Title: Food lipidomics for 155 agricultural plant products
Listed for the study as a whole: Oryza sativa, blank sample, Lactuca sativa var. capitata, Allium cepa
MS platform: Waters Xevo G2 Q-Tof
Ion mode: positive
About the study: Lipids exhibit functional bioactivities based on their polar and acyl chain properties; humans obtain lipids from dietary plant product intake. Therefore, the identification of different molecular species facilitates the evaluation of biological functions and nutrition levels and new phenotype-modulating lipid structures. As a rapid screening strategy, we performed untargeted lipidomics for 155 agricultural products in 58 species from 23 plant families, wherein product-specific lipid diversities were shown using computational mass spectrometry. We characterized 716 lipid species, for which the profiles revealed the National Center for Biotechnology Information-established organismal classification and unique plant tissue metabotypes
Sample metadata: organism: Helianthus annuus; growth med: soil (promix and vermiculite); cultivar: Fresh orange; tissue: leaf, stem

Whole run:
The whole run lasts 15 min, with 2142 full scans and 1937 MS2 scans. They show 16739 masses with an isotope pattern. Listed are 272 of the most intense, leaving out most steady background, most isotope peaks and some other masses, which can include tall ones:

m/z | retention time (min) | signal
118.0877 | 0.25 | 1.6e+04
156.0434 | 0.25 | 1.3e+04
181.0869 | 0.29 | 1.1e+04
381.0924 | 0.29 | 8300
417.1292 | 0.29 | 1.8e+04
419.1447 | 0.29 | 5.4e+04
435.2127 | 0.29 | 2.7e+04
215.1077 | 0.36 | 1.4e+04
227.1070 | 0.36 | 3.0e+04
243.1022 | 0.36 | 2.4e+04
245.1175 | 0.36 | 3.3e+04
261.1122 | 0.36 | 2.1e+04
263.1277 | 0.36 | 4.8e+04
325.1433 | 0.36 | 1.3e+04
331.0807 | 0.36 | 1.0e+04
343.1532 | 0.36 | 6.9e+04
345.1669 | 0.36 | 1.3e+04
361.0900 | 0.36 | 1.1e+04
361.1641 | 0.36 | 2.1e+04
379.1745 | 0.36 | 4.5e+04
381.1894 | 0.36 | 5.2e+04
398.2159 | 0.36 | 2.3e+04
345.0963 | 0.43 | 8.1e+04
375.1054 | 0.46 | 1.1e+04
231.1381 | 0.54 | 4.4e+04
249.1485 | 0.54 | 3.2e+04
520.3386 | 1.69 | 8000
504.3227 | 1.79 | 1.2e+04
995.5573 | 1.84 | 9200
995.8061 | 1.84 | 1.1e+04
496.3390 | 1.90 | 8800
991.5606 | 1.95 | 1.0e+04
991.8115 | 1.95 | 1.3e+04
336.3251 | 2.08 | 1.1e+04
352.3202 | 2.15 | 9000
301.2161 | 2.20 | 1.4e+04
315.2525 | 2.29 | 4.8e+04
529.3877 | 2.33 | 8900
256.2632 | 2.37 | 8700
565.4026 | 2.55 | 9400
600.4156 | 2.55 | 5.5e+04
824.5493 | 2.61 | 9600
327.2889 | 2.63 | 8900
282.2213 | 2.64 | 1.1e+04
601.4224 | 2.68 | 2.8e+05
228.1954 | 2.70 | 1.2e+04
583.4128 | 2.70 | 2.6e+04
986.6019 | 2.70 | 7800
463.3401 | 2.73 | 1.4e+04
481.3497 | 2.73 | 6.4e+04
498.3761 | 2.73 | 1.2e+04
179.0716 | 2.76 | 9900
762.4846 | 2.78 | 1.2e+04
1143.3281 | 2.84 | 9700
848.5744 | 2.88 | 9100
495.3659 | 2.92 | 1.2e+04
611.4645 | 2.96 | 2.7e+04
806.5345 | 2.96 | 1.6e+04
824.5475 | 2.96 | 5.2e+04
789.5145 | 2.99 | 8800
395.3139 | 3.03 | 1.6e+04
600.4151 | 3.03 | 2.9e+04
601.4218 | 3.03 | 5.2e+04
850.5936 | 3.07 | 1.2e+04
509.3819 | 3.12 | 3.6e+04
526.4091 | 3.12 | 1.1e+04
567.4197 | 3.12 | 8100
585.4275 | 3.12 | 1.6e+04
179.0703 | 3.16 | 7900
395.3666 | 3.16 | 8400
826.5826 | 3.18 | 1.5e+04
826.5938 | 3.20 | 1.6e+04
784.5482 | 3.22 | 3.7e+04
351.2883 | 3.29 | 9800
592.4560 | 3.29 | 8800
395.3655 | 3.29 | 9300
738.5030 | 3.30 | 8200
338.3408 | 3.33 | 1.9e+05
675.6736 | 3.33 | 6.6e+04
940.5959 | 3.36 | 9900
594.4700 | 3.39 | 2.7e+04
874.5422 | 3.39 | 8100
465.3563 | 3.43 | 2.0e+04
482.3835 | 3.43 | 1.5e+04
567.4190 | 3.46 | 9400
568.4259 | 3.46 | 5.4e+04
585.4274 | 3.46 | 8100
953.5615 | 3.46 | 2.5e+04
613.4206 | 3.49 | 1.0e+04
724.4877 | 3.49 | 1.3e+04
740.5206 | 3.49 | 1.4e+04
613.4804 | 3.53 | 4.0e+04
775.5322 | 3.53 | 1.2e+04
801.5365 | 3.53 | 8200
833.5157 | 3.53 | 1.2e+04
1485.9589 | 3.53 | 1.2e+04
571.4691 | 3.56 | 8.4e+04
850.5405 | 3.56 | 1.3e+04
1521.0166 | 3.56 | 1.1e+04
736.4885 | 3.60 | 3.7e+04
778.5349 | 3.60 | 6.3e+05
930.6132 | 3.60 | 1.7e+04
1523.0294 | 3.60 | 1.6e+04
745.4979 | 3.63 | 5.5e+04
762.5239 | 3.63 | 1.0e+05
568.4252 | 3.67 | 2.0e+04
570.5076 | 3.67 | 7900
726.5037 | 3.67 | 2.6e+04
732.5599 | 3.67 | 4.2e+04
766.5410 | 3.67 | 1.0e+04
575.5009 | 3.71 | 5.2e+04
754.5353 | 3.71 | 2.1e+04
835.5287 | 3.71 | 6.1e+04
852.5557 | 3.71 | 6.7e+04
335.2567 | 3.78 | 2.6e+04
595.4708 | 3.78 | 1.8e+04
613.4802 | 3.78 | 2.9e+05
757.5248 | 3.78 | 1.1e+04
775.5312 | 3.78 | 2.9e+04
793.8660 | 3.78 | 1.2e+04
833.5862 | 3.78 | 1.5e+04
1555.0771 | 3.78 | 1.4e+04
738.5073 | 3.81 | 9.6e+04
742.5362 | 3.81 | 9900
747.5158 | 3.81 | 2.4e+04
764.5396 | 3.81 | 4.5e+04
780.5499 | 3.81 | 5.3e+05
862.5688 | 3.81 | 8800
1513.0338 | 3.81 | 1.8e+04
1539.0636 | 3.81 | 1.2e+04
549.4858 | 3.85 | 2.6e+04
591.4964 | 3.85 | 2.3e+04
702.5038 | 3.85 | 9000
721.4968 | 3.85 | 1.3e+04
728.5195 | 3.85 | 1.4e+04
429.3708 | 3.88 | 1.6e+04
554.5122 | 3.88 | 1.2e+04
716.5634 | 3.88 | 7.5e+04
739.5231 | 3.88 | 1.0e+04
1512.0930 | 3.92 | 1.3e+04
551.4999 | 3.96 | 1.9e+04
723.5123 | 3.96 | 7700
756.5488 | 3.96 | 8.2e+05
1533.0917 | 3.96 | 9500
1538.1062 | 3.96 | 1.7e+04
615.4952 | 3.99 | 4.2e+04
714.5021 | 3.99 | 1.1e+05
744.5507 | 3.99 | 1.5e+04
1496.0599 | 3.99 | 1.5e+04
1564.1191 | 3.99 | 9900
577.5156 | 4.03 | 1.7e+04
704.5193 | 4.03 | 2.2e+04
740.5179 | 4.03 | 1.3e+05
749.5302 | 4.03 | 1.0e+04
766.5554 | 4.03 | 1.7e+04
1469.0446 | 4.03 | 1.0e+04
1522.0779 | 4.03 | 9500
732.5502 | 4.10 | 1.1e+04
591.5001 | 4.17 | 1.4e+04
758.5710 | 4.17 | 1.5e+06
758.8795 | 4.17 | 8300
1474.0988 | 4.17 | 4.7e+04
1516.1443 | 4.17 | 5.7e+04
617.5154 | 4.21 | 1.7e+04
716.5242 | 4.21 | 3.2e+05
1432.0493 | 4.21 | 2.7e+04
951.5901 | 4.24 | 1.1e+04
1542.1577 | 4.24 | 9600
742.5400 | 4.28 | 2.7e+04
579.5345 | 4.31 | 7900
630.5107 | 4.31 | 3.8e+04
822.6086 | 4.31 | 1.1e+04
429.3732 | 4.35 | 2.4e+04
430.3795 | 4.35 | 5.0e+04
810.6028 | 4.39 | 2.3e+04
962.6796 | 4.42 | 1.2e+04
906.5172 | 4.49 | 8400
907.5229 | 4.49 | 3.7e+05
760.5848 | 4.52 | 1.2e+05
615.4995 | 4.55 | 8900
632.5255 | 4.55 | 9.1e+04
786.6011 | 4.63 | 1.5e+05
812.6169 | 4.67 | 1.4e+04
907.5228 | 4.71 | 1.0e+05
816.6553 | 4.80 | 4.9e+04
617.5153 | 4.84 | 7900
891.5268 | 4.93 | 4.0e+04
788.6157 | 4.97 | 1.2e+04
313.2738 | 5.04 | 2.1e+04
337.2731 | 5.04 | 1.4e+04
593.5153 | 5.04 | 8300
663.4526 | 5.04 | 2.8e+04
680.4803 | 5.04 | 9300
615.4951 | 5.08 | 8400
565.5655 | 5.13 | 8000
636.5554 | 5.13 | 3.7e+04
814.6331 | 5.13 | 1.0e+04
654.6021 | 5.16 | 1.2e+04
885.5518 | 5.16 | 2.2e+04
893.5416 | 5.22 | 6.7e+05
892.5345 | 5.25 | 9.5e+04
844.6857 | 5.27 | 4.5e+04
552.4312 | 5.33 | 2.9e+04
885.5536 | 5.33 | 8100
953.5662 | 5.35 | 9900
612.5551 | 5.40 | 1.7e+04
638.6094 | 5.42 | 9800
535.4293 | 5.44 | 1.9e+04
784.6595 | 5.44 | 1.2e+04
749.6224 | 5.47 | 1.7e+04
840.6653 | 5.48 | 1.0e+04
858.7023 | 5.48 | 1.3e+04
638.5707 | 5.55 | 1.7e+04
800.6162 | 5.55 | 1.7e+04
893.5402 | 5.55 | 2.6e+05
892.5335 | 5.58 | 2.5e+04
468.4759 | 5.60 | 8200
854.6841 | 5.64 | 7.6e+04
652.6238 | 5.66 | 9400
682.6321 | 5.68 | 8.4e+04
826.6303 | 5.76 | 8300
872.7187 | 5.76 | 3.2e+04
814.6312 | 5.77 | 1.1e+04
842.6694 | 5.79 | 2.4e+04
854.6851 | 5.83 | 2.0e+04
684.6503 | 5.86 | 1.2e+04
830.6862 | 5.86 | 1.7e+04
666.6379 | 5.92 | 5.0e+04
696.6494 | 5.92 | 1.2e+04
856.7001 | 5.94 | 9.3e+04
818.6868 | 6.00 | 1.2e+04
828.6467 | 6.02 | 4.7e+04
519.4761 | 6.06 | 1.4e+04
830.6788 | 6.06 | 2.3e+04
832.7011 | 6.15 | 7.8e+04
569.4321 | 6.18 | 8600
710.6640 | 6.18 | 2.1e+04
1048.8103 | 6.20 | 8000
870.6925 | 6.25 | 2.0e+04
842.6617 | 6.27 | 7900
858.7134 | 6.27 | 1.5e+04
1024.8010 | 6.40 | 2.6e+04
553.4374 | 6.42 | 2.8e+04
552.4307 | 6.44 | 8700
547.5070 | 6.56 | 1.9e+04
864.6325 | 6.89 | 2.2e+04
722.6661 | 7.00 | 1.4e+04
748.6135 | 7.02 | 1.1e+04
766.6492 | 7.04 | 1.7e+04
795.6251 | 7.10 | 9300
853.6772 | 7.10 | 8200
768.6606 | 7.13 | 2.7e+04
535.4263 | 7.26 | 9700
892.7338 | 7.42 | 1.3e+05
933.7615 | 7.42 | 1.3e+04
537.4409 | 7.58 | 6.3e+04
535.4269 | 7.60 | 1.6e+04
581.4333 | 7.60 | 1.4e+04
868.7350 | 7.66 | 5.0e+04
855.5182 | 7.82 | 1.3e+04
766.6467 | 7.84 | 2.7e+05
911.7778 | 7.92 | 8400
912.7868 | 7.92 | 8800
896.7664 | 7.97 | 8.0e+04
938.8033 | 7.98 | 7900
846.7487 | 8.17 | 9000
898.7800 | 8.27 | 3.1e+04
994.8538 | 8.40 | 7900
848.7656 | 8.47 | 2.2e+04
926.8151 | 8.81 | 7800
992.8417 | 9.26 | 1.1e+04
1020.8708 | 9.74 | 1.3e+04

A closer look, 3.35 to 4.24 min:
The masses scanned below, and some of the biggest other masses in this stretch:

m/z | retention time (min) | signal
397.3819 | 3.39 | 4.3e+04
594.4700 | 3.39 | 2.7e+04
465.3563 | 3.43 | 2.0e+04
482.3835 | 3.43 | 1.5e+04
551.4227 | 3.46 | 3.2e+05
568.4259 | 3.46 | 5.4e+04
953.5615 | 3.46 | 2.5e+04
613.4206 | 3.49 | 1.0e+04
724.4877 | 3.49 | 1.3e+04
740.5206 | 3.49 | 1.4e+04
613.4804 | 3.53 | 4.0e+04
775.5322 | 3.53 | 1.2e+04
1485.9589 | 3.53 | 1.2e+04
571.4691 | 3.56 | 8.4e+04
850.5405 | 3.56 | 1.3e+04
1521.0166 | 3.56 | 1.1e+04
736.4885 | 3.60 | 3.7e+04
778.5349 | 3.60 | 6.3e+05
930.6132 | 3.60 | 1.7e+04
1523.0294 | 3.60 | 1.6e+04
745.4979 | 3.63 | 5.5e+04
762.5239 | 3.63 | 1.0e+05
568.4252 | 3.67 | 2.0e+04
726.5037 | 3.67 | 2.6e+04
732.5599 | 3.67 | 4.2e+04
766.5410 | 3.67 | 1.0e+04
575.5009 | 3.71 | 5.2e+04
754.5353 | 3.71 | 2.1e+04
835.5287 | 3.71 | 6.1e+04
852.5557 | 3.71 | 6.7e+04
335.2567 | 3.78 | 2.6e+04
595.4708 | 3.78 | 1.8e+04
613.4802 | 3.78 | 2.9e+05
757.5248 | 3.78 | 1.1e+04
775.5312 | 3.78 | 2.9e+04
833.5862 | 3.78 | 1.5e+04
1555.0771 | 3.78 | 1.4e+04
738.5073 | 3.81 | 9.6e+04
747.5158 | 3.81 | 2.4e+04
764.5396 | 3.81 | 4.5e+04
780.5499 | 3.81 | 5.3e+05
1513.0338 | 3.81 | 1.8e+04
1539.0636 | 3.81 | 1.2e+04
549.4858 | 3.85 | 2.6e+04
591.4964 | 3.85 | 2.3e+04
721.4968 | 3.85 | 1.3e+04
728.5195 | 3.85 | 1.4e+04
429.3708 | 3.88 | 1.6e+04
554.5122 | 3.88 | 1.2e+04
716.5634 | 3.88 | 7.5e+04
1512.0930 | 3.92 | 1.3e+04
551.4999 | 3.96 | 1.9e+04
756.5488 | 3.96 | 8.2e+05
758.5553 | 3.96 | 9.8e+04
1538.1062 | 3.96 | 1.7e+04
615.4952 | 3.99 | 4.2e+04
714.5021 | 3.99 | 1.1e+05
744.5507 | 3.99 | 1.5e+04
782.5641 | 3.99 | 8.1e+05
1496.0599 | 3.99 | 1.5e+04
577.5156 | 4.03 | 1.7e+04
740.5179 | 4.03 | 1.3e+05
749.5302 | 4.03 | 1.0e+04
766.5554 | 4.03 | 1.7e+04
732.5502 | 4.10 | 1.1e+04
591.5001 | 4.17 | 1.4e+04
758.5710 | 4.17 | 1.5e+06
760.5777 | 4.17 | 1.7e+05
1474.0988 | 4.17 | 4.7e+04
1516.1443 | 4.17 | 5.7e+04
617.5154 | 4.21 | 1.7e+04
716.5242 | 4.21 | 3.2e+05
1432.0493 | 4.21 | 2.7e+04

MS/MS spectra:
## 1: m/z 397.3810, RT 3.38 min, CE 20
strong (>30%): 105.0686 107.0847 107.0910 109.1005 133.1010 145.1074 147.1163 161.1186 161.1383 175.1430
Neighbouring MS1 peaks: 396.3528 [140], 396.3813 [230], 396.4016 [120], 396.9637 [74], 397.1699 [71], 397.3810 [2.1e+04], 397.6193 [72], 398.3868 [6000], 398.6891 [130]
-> The ion is C29H49+. Possibly formed in the source. Much of the strong signal is not assigned to this ion.

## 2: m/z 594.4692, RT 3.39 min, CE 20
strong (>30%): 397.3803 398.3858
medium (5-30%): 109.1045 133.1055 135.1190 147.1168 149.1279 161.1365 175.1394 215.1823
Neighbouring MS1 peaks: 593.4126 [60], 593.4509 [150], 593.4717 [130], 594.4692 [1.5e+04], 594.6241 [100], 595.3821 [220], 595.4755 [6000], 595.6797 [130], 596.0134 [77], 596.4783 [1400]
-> C35H64NO6+; most likely C35H60O6 as [M+NH4]+. No structure assigned. Confidence 0.78. Likely class: Steroids and steroid derivatives.
Peak assignments:
- 147.1168 C11H15+
- 397.3803 C29H49+

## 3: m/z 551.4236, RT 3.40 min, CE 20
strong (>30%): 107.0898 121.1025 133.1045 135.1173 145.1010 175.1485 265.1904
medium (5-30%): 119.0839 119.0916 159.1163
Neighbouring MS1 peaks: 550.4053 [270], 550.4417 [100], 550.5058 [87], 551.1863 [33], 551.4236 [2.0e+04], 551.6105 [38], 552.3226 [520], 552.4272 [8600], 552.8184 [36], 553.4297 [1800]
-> The ion is C40H55O+. A better scan would help confirm this. Much of the strong signal is not assigned to this ion.

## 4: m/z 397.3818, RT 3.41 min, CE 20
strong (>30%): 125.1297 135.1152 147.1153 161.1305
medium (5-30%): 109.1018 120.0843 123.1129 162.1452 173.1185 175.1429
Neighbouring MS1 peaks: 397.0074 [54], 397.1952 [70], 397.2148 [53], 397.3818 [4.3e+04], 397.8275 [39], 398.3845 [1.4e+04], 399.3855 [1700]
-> Appears at about the same time as scan 2, whose fragments include this mass, so it may be a piece broken off in the ion source. Going by this scan only: Best ion formula, uncertain: C29H49+. Much of the strong signal is not assigned to this ion.

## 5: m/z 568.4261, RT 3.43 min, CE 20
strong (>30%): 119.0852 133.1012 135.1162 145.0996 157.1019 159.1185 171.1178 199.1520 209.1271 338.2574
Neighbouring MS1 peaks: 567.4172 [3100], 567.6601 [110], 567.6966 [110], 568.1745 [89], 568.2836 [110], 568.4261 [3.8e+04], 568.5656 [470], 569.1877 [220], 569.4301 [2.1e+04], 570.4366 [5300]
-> Best ion formula, uncertain: C40H55O2+. The selected precursor is its M+1 isotope peak.

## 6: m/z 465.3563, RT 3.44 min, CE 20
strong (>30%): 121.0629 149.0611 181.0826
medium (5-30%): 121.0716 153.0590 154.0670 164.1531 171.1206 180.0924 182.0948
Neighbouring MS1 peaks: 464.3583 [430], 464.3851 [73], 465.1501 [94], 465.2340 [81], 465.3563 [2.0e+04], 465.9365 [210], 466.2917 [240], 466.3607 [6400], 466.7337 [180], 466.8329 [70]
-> Best ion formula, uncertain: C28H49O5+. Much of the strong signal is not assigned to this ion.

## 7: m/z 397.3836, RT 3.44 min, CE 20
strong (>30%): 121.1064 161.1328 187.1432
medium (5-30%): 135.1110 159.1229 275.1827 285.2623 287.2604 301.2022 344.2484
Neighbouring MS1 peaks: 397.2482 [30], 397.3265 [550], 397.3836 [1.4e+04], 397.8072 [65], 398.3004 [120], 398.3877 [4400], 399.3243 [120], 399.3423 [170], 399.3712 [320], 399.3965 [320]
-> Appears at about the same time as scan 2, which has this ion among its fragments, so it may be a piece broken off in the ion source. Going by this scan only: The ion is C29H49+. Possibly formed in the source. Much of the strong signal is not assigned to this ion.

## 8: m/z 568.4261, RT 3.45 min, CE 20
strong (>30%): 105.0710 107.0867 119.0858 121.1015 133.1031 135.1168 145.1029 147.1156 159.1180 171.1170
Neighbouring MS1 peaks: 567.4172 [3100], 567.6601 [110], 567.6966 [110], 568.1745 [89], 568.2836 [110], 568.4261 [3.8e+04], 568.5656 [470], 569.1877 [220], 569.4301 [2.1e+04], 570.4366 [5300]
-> Best ion formula, uncertain: C40H55O2+. The selected precursor is its M+1 isotope peak. Confidence 0.75.

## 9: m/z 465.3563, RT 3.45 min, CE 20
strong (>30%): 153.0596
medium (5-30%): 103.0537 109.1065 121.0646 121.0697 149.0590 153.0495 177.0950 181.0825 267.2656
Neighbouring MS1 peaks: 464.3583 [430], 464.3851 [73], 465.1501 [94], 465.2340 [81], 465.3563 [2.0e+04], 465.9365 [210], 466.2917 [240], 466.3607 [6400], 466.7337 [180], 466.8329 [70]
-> Best ion formula, uncertain: C28H49O5+. Much of the strong signal is not assigned to this ion.

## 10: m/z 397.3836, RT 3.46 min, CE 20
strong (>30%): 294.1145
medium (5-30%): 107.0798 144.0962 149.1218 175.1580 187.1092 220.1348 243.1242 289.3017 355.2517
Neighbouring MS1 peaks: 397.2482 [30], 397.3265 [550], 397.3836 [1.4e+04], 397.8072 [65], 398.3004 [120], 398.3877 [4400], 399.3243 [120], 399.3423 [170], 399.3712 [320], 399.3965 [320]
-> Elutes with scan 2, which has this ion among its fragments, so it may be a piece formed before the scan. From this scan alone: The ion is C29H49+. Possibly formed in the source. Much of the strong signal is not assigned to this ion.

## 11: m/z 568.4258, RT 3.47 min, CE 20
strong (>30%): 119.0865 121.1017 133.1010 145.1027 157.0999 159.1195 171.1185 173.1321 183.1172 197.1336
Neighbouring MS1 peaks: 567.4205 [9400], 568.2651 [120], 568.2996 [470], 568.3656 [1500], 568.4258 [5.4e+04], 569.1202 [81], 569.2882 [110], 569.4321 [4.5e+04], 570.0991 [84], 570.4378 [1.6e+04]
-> Best ion formula, uncertain: C40H55O2+. The selected precursor is its M+1 isotope peak. Confidence 0.77.

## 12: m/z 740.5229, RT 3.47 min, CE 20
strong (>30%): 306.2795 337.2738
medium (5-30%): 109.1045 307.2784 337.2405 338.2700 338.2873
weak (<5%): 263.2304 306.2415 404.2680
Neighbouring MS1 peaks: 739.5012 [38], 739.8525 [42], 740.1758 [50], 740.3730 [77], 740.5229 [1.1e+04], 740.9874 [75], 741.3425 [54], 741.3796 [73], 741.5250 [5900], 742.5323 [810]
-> Likely LNAPE 18:2/N-18:2, CCCCCC=CCC=CCCCCCCCC(=O)NCCOP(=O)(O)OCC(O)COC(=O)CCCCCCCC=CCC=CCCCCC or a close isomer (C41H74NO8P, [M+H]+). Confidence 0.72. Likely class: Glycerophospholipids.
Peak assignments:
- 306.2795 C20H36NO+
- 337.2738 C21H37O3+
- 338.2700 C20H36NO3+
- 338.2873 C24H36N+

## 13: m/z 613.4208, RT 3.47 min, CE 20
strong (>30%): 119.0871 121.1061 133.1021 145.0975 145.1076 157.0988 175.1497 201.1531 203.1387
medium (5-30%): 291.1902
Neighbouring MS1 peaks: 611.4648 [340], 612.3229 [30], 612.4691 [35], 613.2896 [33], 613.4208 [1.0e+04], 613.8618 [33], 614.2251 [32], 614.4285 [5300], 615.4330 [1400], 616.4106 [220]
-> Best ion formula, uncertain: C41H57O4+. A better scan would help confirm this. Much of the strong signal is not assigned to this ion.

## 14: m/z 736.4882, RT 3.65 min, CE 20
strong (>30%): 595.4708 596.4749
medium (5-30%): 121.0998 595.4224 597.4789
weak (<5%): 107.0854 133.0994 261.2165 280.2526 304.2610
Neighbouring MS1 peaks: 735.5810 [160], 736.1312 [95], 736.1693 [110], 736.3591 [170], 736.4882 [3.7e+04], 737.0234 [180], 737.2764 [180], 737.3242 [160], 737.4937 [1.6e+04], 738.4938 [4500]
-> [M+H]+ of PE 36:6, C41H70NO8P (rule-based lipid annotation).
Peak assignments:
- 121.0998 C9H13+

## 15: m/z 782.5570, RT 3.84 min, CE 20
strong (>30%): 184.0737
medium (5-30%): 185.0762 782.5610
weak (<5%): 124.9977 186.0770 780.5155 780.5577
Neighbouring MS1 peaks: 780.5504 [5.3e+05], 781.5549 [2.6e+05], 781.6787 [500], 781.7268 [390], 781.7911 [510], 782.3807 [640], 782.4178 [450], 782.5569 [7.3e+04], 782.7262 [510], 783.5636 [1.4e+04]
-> Likely the lipid PC 36:5 (C44H78NO8P, [M+H]+). The selected precursor is its M+2 isotope peak. Confidence 0.88.

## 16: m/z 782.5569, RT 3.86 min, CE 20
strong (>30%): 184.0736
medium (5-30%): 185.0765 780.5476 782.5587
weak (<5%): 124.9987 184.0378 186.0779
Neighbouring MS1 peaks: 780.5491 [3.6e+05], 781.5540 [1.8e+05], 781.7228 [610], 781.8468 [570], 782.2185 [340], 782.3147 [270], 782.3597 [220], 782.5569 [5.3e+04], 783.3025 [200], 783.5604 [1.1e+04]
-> Likely the lipid PC 36:5 (C44H78NO8P, [M+H]+). The selected precursor is its M+2 isotope peak. Confidence 0.85.

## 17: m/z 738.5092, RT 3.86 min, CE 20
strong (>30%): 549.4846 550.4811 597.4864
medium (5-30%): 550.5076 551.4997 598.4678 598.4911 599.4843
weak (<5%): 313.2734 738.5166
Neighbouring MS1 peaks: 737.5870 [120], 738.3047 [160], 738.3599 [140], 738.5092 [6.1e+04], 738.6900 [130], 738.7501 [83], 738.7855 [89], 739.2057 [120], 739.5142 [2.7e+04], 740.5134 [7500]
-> C41H73NO8P+; most likely C41H72NO8P as [M+H]+. No structure assigned. Confidence 0.92. Likely class: Glycerophospholipids. A better scan would help confirm this.
Peak assignments:
- 313.2734 C19H37O3+
- 550.4811 C34H64NO4+

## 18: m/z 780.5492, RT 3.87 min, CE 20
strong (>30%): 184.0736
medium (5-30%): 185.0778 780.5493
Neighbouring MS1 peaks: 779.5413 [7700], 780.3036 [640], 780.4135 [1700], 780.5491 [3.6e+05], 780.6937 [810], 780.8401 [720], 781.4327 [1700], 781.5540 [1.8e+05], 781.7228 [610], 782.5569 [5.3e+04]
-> Likely the lipid PC 36:5 (C44H78NO8P, [M+H]+). A better scan would help confirm this. Confidence 0.85.
Peak assignments:
- 184.0736 C5H15NO4P+
- 780.5493 C44H79NO8P+ precursor

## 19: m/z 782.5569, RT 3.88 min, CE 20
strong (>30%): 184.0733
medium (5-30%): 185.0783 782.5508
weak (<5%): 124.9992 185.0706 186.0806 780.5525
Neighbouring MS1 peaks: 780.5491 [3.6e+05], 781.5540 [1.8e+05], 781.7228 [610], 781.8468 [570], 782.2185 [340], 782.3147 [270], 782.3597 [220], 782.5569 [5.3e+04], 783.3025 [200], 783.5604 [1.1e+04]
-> Likely the lipid PC 36:5 (C44H78NO8P, [M+H]+). The selected precursor is its M+2 isotope peak. Confidence 0.85.

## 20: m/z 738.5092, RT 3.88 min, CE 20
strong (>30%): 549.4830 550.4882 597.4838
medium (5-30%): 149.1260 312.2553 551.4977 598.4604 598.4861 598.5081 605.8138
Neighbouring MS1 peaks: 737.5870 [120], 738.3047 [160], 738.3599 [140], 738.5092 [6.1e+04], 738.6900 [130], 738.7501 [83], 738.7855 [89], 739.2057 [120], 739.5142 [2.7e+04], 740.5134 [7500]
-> Best ion formula, uncertain: C41H73NO8P+. Confidence 0.86. Likely class: Glycerophospholipids. A better scan would help confirm this.
Peak assignments:
- 312.2553 C18H34NO3+
- 598.4604 C34H65NO5P+

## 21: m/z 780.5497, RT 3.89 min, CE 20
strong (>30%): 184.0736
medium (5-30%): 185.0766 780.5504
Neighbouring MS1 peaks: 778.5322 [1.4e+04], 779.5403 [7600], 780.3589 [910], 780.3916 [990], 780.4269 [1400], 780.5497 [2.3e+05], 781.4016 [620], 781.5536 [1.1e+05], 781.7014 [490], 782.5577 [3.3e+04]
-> C44H79NO8P+; most likely C44H78NO8P as [M+H]+. No structure assigned. Confidence 0.89. Likely class: Glycerophospholipids. A better scan would help confirm this.
Peak assignments:
- 184.0736 C5H15NO4P+
- 780.5504 C44H79NO8P+ precursor

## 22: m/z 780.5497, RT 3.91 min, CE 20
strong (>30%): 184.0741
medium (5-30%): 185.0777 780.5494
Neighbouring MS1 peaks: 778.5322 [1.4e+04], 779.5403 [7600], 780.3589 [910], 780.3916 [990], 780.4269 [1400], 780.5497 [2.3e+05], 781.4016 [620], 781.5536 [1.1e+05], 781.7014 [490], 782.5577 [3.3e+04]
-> C44H79NO8P+; most likely C44H78NO8P as [M+H]+. No structure assigned. Confidence 0.89. Likely class: Glycerophospholipids. A better scan would help confirm this.

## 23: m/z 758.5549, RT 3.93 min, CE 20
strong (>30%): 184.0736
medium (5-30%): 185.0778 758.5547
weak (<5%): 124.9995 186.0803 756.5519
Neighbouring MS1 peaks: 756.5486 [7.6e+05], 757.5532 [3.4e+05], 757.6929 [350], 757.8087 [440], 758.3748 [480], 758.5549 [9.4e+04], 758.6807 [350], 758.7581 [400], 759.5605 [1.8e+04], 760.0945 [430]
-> Likely the lipid PC 34:3 (C42H78NO8P, [M+H]+). The selected precursor is its M+2 isotope peak. Confidence 0.82.

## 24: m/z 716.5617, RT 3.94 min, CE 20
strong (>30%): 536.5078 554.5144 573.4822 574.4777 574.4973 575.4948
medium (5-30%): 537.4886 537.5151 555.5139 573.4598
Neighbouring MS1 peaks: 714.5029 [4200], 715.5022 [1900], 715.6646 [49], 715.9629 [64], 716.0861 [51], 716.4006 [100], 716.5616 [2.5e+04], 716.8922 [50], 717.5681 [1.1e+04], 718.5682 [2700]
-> C40H78NO9+; most likely C40H79NO10 as [M+H-H2O]+. No structure assigned. Confidence 0.83.
Peak assignments:
- 536.5078 C34H66NO3+
- 537.4886 C34H65O4+
- 554.5144 C34H68NO4+
- 555.5139 C38H67O2+

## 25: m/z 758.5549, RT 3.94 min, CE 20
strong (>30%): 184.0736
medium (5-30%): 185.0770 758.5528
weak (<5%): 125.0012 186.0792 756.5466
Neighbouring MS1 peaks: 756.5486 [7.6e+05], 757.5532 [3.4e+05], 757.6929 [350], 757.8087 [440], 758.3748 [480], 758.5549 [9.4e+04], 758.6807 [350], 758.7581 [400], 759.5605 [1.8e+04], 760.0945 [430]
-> Likely the lipid PC 34:3 (C42H78NO8P, [M+H]+). The selected precursor is its M+2 isotope peak. Confidence 0.82.

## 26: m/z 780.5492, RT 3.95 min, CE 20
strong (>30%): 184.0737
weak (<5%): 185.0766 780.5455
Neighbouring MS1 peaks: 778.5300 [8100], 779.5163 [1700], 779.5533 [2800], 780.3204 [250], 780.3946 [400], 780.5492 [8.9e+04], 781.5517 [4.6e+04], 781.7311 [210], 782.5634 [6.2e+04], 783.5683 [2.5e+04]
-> C44H79NO8P+; most likely C44H78NO8P as [M+H]+. No structure assigned. Confidence 0.90. Likely class: Glycerophospholipids. A better scan would help confirm this.
Peak assignments:
- 184.0737 C5H15NO4P+
- 780.5455 C44H79NO8P+ precursor

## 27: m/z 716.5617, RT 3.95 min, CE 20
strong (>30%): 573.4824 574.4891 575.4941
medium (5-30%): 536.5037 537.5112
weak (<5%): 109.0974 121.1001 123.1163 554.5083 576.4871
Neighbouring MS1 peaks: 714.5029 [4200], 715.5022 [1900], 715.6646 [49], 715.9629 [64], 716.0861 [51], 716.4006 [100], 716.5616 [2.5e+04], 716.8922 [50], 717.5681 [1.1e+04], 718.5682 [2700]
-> Best ion formula, uncertain: C40H78NO9+. A better scan would help confirm this.

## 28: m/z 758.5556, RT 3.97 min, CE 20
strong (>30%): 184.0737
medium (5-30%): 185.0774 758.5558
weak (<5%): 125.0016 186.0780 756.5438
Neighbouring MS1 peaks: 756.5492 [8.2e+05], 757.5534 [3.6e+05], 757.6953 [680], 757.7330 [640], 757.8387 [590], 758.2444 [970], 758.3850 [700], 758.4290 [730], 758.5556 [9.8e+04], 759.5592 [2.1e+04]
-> Likely the lipid PC 34:3 (C42H78NO8P, [M+H]+). The selected precursor is its M+2 isotope peak. Confidence 0.82.

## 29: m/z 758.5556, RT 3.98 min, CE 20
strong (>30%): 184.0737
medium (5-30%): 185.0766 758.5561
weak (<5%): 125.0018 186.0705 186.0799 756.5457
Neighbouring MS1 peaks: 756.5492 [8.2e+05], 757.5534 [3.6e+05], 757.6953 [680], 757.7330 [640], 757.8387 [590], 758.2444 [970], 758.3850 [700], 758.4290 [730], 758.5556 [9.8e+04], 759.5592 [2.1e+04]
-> Likely the lipid PC 34:3 (C42H78NO8P, [M+H]+). The selected precursor is its M+2 isotope peak. Confidence 0.82.

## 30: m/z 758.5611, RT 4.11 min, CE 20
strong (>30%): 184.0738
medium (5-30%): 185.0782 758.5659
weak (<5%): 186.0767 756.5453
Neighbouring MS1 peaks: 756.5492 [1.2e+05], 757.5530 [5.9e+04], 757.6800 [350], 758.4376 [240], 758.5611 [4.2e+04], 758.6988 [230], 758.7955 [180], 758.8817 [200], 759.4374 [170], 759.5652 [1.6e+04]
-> C42H81NO8P+; most likely C42H80NO8P as [M+H]+. No structure assigned. Confidence 0.86. Likely class: Glycerophospholipids. A better scan would help confirm this.
Peak assignments:
- 184.0738 C5H15NO4P+
- 758.5659 C42H81NO8P+ precursor

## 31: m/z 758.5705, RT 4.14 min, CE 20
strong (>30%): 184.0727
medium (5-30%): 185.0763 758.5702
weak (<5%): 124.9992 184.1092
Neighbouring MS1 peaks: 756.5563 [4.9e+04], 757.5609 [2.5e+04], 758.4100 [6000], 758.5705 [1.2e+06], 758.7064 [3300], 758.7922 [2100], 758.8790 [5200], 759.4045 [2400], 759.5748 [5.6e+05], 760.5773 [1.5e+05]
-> Tentatively the lipid PC 34:2 (C42H80NO8P, [M+H]+). Confidence 0.54.
Peak assignments:
- 184.0727 C5H15NO4P+
- 758.5702 C42H81NO8P+ precursor

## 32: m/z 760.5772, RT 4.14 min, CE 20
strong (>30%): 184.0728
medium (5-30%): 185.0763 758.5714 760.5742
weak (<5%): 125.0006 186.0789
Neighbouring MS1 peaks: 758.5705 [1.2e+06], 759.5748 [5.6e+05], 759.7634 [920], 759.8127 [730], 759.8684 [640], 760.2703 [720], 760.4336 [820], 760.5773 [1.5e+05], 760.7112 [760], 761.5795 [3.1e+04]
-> Likely the lipid PC 34:2 (C42H80NO8P, [M+H]+). The selected precursor is its M+2 isotope peak. Confidence 0.76.

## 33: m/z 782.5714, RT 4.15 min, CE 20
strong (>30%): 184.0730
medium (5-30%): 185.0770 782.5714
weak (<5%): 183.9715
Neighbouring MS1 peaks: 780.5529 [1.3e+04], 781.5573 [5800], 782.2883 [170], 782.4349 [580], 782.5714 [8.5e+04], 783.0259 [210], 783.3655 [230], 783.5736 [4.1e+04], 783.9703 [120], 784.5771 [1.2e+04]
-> Best ion formula, uncertain: C44H81NO8P+. Confidence 0.54.
Peak assignments:
- 184.0730 C5H15NO4P+
- 782.5714 C44H81NO8P+ precursor

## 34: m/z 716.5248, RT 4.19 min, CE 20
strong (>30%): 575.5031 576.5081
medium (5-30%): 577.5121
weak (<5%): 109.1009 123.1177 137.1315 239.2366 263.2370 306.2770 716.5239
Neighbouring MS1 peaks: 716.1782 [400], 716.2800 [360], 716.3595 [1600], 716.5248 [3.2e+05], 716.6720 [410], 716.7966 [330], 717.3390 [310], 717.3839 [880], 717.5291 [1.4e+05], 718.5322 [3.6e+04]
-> C39H75NO8P+; most likely C39H74NO8P as [M+H]+. No structure assigned. Confidence 0.98. Likely class: Glycerophospholipids.
Peak assignments:
- 575.5031 C37H67O4+
- 716.5239 C39H75NO8P+ precursor

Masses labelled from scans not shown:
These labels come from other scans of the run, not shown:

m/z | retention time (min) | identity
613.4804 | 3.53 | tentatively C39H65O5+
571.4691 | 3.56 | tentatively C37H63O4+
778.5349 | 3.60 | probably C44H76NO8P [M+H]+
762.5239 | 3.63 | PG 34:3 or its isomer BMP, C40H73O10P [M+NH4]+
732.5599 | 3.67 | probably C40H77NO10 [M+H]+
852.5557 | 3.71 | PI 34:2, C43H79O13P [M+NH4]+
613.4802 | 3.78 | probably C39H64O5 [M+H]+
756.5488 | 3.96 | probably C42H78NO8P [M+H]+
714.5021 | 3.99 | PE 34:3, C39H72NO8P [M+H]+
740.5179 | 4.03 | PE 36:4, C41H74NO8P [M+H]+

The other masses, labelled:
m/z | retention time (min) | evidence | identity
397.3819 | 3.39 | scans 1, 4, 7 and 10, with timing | C29H49+, probably an in-source fragment of the molecule that gives 594.4700 (C35H60O6)
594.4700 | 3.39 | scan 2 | probably C35H60O6 [M+NH4]+
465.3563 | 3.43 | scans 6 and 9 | tentatively C28H49O5+ (the spectrum may be mixed)
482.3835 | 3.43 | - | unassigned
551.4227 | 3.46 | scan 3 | probably C40H55O+ (the spectrum may be mixed)
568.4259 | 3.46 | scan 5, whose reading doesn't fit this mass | unassigned
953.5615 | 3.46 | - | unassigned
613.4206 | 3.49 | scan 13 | tentatively C41H57O4+ (the spectrum may be mixed)
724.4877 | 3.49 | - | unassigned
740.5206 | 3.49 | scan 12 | likely LNAPE 18:2/N-18:2 or an isomer, C41H74NO8P [M+H]+
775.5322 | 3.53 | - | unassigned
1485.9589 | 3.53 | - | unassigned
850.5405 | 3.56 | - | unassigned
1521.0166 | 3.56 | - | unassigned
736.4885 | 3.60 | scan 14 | PE 36:6, C41H70NO8P [M+H]+
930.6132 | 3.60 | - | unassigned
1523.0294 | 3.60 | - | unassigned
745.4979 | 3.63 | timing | probably [M+H]+ of the molecule that gives 762.5239 (PG 34:3 or its isomer BMP)
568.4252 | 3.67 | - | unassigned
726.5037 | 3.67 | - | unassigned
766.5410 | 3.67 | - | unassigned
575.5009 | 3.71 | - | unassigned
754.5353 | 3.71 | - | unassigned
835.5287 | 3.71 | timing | probably [M+H]+ of the molecule that gives 852.5557 (PI 34:2)
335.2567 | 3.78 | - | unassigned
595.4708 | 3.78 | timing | probably [M+H-H2O]+ of the molecule that gives 613.4802 (C39H64O5)
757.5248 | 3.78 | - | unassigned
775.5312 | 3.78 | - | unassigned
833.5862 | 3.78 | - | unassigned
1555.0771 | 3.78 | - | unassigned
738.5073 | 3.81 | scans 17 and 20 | probably C41H72NO8P [M+H]+
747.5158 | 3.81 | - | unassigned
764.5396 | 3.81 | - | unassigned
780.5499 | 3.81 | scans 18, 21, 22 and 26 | likely PC 36:5, C44H78NO8P [M+H]+
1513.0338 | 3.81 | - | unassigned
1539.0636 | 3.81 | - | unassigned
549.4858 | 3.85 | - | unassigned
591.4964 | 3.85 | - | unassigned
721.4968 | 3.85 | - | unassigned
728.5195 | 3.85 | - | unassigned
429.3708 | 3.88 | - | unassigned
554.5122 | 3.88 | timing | probably an in-source fragment of the molecule that gives 716.5634 (C40H79NO10)
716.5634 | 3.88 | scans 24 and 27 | probably C40H79NO10 [M+H-H2O]+
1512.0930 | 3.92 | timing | probably [2M+H]+ of the molecule that gives 756.5488 (C42H78NO8P)
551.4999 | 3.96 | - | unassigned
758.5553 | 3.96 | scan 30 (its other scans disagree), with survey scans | probably an isotope peak of 756.5488, and not the ion that its scan alone suggests
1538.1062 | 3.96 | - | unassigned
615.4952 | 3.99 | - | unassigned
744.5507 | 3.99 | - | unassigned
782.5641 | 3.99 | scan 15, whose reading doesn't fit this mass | unassigned
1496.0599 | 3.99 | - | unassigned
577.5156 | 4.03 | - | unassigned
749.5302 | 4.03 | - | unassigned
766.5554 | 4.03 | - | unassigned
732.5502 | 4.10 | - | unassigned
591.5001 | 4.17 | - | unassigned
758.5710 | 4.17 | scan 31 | tentatively PC 34:2, C42H80NO8P [M+H]+
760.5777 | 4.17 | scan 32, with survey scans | probably an isotope peak of 758.5710
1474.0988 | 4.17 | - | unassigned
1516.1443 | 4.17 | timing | probably [2M+H]+ of the molecule that gives 758.5710 (tentatively PC 34:2)
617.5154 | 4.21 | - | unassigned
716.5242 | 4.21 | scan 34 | probably C39H74NO8P [M+H]+
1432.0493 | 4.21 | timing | probably [2M+H]+ of the molecule that gives 716.5242 (C39H74NO8P)

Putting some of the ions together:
- At 3.39 min, 2 masses probably come from one molecule, C35H60O6: 594.4700 [M+NH4]+ and 397.3819 fragment.
- At 3.63 min, 2 masses probably come from one molecule, PG 34:3 or its isomer BMP (C40H73O10P): 762.5239 [M+NH4]+ and 745.4979 [M+H]+.
- At 3.71 min, 2 masses probably come from one molecule, PI 34:2 (C43H79O13P): 852.5557 [M+NH4]+ and 835.5287 [M+H]+.
- At 3.78 min, 2 masses probably come from one molecule, C39H64O5: 613.4802 [M+H]+ and 595.4708 [M+H-H2O]+.
- At 3.88 min, 2 masses probably come from one molecule, C40H79NO10: 716.5634 [M+H-H2O]+ and 554.5122 fragment.
- At 3.96 min, 2 masses probably come from one molecule, C42H78NO8P: 756.5488 [M+H]+ and 1512.0930 [2M+H]+.
- At 4.17 min, 2 masses probably come from one molecule, tentatively PC 34:2 (C42H80NO8P): 758.5710 [M+H]+ and 1516.1443 [2M+H]+.
- At 4.21 min, 2 masses probably come from one molecule, C39H74NO8P: 716.5242 [M+H]+ and 1432.0493 [2M+H]+.